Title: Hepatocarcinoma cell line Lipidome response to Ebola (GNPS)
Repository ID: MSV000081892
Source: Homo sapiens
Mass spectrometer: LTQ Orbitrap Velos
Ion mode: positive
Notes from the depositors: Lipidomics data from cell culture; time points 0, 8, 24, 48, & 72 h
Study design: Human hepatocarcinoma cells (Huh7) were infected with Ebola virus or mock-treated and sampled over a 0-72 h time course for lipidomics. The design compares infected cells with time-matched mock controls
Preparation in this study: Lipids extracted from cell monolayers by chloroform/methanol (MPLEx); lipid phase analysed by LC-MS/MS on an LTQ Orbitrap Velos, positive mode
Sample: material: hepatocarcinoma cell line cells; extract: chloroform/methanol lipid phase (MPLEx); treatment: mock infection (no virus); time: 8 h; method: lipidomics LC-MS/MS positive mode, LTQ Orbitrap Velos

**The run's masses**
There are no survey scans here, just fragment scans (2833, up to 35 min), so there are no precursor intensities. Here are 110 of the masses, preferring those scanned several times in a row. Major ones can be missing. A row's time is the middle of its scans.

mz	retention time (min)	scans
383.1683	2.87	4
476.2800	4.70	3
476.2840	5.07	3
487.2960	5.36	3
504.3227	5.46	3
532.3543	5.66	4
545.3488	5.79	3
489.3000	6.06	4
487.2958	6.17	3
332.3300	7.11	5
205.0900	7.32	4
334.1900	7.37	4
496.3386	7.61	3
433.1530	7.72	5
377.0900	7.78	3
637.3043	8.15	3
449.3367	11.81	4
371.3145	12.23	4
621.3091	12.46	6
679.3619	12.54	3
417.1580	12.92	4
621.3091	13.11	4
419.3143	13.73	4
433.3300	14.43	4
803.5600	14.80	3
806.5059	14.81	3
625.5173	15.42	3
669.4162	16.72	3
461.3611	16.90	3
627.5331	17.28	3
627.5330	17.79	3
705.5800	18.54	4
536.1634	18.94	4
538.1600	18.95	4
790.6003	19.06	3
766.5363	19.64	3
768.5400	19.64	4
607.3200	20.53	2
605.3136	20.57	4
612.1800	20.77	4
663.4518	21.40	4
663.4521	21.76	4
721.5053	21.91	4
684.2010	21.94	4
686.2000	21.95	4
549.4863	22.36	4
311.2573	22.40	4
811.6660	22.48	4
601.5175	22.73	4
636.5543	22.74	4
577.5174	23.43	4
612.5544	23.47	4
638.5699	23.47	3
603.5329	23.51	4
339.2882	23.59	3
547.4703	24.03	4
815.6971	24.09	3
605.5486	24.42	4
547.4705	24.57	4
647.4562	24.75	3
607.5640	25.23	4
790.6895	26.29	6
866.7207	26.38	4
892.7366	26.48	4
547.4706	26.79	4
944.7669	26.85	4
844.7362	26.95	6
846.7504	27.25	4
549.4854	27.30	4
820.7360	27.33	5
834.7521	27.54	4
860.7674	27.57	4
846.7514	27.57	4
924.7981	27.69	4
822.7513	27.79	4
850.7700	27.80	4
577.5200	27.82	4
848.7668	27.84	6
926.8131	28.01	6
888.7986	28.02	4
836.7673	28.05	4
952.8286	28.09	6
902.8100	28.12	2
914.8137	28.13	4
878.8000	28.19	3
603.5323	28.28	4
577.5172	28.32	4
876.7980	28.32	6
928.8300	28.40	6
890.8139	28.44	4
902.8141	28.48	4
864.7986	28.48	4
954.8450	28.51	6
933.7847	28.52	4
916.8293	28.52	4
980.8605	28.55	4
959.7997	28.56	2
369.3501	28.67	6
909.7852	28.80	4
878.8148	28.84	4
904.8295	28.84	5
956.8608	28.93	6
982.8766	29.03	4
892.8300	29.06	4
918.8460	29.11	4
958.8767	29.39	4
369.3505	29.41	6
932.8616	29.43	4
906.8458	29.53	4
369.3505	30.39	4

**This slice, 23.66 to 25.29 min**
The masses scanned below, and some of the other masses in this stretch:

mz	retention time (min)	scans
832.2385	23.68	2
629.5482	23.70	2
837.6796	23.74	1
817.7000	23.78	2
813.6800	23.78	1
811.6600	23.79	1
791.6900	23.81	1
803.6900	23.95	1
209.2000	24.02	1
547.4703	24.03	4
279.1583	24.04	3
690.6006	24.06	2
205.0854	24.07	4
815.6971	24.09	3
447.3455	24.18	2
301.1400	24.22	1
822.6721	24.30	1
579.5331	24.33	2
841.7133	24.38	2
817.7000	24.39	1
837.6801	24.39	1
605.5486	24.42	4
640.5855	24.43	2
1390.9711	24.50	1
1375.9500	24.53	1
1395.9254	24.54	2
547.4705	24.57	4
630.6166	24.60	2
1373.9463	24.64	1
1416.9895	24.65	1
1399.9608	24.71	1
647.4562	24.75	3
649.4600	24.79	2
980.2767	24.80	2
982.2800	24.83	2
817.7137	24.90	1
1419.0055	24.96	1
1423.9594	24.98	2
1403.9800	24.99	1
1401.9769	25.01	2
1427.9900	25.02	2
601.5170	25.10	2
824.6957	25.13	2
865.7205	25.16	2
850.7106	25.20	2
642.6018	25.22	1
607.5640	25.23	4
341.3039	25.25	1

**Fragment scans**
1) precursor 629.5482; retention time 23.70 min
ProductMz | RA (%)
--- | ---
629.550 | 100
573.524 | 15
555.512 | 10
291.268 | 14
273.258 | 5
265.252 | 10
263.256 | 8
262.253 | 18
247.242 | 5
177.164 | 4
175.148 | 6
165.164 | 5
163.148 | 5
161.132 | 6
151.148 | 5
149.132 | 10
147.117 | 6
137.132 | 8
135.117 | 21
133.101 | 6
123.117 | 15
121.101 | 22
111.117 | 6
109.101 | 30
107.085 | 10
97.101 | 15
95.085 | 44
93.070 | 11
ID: Ion formula probably C41H73O4+.
Annotated peaks:
  m/z 93.070 C7H9+
  m/z 95.085 C7H11+
  m/z 97.101 C7H13+
  m/z 107.085 C8H11+
  m/z 109.101 C8H13+
  m/z 111.117 C8H15+
  m/z 121.101 C9H13+
  m/z 123.117 C9H15+
  m/z 133.101 C10H13+
  m/z 135.117 C10H15+
  m/z 137.132 C10H17+
  m/z 147.117 C11H15+
  m/z 149.132 C11H17+
  m/z 151.148 C11H19+
  m/z 161.132 C12H17+
  m/z 163.148 C12H19+
  m/z 165.164 C12H21+
  m/z 175.148 C13H19+
  m/z 177.164 C13H21+
  m/z 247.242 C18H31+
  m/z 265.252 C18H33O+
  m/z 273.258 C20H33+
  m/z 291.268 C20H35O+
  m/z 555.512 C38H67O2+ (C3H6O2 lost)
  m/z 573.524 C38H69O3+ (C3H4O lost)
  m/z 629.550 C41H73O4+ (precursor)

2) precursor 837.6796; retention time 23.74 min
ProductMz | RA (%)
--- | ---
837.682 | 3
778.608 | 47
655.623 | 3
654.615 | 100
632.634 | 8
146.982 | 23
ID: Probably SM 42:1;O2, C47H95N2O6P, as [M+Na]+. (p = 0.83).
Annotated peaks:
  m/z 146.982 C2H5NaO4P+
  m/z 632.634 C42H82NO2+
  m/z 778.608 C44H86NNaO6P+ (C3H9N lost)
  m/z 837.682 C47H95N2NaO6P+ (precursor)

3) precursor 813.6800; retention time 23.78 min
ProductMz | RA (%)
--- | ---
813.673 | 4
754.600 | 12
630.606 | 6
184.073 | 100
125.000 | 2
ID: Fragments are those of a sphingomyelin. Mass fits SM 42:2;O2, C47H93N2O6P, as [M+H]+.
Annotated peaks:
  m/z 184.073 C5H15NO4P+

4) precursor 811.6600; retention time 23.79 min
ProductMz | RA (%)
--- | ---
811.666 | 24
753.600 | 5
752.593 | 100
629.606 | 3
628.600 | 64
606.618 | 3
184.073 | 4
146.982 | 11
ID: Probably SM 40:0;O2, C45H93N2O6P, as [M+Na]+. (p = 0.77).
Annotated peaks:
  m/z 146.982 C2H5NaO4P+
  m/z 752.593 C42H84NNaO6P+ (C3H9N lost)
  m/z 811.666 C45H93N2NaO6P+ (precursor)

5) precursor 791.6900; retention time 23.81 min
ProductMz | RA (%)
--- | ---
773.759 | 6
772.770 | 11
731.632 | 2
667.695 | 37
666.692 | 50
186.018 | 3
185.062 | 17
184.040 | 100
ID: Ion formula probably C45H94N2O6P+. What was isolated is the M+2 isotope of that ion.

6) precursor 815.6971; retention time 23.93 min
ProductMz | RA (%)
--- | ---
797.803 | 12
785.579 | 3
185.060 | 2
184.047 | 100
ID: Ion formula probably C47H96N2O6P+.

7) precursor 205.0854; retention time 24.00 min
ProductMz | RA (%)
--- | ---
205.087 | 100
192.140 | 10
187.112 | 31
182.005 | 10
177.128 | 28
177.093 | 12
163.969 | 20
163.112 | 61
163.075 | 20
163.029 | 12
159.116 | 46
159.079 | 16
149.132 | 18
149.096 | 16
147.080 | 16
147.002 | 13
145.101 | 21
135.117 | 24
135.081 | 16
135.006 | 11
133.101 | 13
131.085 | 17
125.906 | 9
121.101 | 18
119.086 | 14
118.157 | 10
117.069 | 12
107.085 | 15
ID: Ion formula probably C12H13O3+. A better scan would help confirm this.

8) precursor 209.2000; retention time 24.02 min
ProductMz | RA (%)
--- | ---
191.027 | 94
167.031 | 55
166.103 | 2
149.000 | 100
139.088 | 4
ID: Ion formula probably C13H25N2+. A better scan would help confirm this. Much of the strong signal is not assigned to this ion.

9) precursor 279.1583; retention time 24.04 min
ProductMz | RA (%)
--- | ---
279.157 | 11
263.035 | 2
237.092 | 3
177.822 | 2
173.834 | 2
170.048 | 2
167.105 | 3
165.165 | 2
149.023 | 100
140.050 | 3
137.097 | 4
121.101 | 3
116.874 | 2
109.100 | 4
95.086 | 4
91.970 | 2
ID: C16H23O4+; most likely C16H22O4 as [M+H]+. No structure assigned. A better scan would help confirm this. (p = 0.72).
Ranked candidates for C16H22O4 [M+H]+:
  Dibutyl phthalate, CCCCOC(=O)c1ccccc1C(=O)OCCCC 0.25
  Diisobutyl phthalate, CC(C)COC(=O)c1ccccc1C(=O)OCC(C)C 0.08
  Octyl hydrogen phthalate, CCCCCCCCOC(=O)c1ccccc1C(=O)O 0.06
  something else 0.61
Annotated peaks:
  m/z 149.023 C8H5O3+
  m/z 279.157 C16H23O4+ (precursor)

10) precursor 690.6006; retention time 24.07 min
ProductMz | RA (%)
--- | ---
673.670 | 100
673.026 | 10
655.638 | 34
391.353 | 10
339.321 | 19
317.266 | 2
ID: Likely inorganic or metal-containing ion. (p = 0.80)

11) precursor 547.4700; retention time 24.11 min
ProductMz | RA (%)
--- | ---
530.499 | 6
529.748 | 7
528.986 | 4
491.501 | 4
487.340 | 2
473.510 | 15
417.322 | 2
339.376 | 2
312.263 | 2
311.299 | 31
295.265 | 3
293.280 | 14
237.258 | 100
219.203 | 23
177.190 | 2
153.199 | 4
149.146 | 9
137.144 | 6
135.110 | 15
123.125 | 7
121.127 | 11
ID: Ion formula probably C35H63O4+.

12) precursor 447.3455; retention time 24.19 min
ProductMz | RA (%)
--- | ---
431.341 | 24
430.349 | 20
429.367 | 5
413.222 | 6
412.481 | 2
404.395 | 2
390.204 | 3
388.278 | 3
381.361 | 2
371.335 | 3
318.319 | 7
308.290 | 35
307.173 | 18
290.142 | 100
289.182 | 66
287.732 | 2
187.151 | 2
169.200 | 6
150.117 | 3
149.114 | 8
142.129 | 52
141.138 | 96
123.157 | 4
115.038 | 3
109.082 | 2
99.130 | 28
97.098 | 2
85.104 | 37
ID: Ion formula probably C28H47O4+. Much of the strong signal is not assigned to this ion.

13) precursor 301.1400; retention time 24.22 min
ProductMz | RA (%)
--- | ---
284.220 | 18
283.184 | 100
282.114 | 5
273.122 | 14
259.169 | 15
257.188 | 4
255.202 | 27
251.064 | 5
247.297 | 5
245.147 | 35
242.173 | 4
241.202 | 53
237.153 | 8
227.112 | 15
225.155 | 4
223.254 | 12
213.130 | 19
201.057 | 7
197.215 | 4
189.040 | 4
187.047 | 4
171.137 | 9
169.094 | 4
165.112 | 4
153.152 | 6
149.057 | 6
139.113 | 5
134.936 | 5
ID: Ion formula probably C16H22NaO4+.

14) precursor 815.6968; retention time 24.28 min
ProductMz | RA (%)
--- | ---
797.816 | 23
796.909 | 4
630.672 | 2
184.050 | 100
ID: Tentatively the lipid SM 42:1;O2 (C47H95N2O6P, [M+H]+). (p = 0.59)

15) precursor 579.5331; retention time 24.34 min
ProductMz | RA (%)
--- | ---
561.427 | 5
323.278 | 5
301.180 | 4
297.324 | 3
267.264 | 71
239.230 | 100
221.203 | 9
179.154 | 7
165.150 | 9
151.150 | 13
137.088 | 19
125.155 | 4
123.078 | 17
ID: Composition C37H71O4+; not identified further. A better scan would help confirm this.

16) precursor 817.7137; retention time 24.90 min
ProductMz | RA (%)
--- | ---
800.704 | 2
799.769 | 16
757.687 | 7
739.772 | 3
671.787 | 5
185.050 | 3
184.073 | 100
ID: sphingomyelin; SM 42:0;O2; C47H97N2O6P; [M+H]+. Only the total of carbons and double bonds is known.
Annotated peaks:
  m/z 184.073 C5H15NO4P+

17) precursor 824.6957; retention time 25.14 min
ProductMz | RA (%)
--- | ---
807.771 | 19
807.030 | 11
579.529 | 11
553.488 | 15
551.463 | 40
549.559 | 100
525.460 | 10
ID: Ion formula probably C49H94NO8+. A better scan would help confirm this.

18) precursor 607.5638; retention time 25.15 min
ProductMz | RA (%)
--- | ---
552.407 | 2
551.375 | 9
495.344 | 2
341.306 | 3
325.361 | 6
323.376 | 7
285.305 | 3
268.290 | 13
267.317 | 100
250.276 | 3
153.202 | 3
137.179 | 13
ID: Composition C39H75O4+; not identified further. A better scan would help confirm this.

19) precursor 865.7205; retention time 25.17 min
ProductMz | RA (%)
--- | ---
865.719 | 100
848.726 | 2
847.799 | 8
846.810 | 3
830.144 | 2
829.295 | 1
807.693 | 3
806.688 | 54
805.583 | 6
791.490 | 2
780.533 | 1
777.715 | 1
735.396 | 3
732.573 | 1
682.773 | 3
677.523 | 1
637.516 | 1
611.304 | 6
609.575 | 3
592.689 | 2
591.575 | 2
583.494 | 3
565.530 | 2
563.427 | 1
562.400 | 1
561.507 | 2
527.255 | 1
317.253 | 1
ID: Ion formula probably C51H97N2O8+. Another ion of the same compound would help confirm this. (p = 0.87).
Annotated peaks:
  m/z 583.494 C35H67O6+
  m/z 806.688 C49H92NO7+ (C2H5NO lost)
  m/z 865.719 C51H97N2O8+ (precursor)

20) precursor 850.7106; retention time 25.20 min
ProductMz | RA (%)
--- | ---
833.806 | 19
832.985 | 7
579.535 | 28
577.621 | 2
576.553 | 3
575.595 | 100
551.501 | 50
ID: Ion formula probably C51H96NO8+. A better scan would help confirm this.

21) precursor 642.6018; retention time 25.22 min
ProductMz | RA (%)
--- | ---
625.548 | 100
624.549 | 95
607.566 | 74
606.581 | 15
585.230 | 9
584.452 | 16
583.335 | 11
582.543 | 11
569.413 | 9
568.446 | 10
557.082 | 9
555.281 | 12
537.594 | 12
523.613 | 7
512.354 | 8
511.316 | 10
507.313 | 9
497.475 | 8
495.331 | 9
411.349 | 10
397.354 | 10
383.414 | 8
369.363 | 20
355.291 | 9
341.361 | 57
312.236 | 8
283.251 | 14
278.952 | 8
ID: Ion formula probably C39H80NO5+.

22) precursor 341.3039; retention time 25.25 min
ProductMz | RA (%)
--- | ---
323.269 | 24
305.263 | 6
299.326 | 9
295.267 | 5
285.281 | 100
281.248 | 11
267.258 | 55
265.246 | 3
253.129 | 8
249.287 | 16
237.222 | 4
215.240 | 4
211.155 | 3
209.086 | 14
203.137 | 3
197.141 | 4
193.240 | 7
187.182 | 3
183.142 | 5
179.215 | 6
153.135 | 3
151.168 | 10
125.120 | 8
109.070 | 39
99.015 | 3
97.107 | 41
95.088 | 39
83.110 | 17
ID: Ion formula probably C21H41O3+. Much of the strong signal is not assigned to this ion.

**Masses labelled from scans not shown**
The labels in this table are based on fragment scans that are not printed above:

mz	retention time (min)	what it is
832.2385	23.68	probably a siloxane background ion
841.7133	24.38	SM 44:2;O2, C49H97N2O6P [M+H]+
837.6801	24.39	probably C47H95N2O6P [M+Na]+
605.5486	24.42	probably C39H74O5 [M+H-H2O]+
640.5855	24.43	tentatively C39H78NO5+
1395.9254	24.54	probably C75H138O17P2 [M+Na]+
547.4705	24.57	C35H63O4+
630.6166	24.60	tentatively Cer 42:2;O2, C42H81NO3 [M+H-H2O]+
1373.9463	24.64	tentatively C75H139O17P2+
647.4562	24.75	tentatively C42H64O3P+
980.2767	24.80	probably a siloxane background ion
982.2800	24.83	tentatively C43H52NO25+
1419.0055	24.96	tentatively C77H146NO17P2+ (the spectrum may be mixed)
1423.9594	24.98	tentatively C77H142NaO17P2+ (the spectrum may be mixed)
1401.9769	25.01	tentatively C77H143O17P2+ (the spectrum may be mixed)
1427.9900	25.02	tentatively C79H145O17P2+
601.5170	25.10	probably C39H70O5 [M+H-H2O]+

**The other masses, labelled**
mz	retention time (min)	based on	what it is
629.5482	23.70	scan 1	tentatively C41H73O4+
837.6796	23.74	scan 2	likely SM 42:1;O2, C47H95N2O6P [M+Na]+
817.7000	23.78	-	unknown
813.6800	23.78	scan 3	SM 42:2;O2, C47H93N2O6P [M+H]+
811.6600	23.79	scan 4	likely SM 40:0;O2, C45H93N2O6P [M+Na]+
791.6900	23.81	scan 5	perhaps an isotope peak of C45H94N2O6P+
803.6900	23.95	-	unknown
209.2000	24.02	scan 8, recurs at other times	tentatively C13H25N2+ (the spectrum may be mixed) (perhaps background, or a peak's tail)
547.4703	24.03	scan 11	tentatively C35H63O4+
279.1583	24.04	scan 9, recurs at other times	probably C16H22O4 [M+H]+ (perhaps background, or a peak's tail)
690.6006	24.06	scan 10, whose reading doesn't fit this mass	unknown
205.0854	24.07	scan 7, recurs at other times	tentatively C12H13O3+ (perhaps background, or a peak's tail)
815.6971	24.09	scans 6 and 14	tentatively SM 42:1;O2, C47H95N2O6P [M+H]+
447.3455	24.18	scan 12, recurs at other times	tentatively C28H47O4+ (the spectrum may be mixed) (perhaps background, or a peak's tail)
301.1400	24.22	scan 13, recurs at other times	tentatively C16H22NaO4+ (perhaps background, or a peak's tail)
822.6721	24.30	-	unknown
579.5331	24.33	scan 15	probably C37H71O4+
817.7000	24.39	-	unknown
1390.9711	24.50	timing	probably [M+NH4]+ of the molecule that gives 1395.9254 (C75H138O17P2)
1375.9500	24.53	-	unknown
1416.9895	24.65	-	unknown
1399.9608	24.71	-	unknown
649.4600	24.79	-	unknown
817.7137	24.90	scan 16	SM 42:0;O2, C47H97N2O6P [M+H]+
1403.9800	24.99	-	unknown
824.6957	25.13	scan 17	tentatively C49H94NO8+
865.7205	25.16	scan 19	tentatively C51H97N2O8+
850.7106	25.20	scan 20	tentatively C51H96NO8+
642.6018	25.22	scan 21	tentatively C39H80NO5+
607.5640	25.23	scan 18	probably C39H75O4+
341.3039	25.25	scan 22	tentatively C21H41O3+ (the spectrum may be mixed)

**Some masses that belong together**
- At 24.54 min, 2 masses probably come from one molecule, C75H138O17P2: 1395.9254 [M+Na]+ and 1390.9711 [M+NH4]+.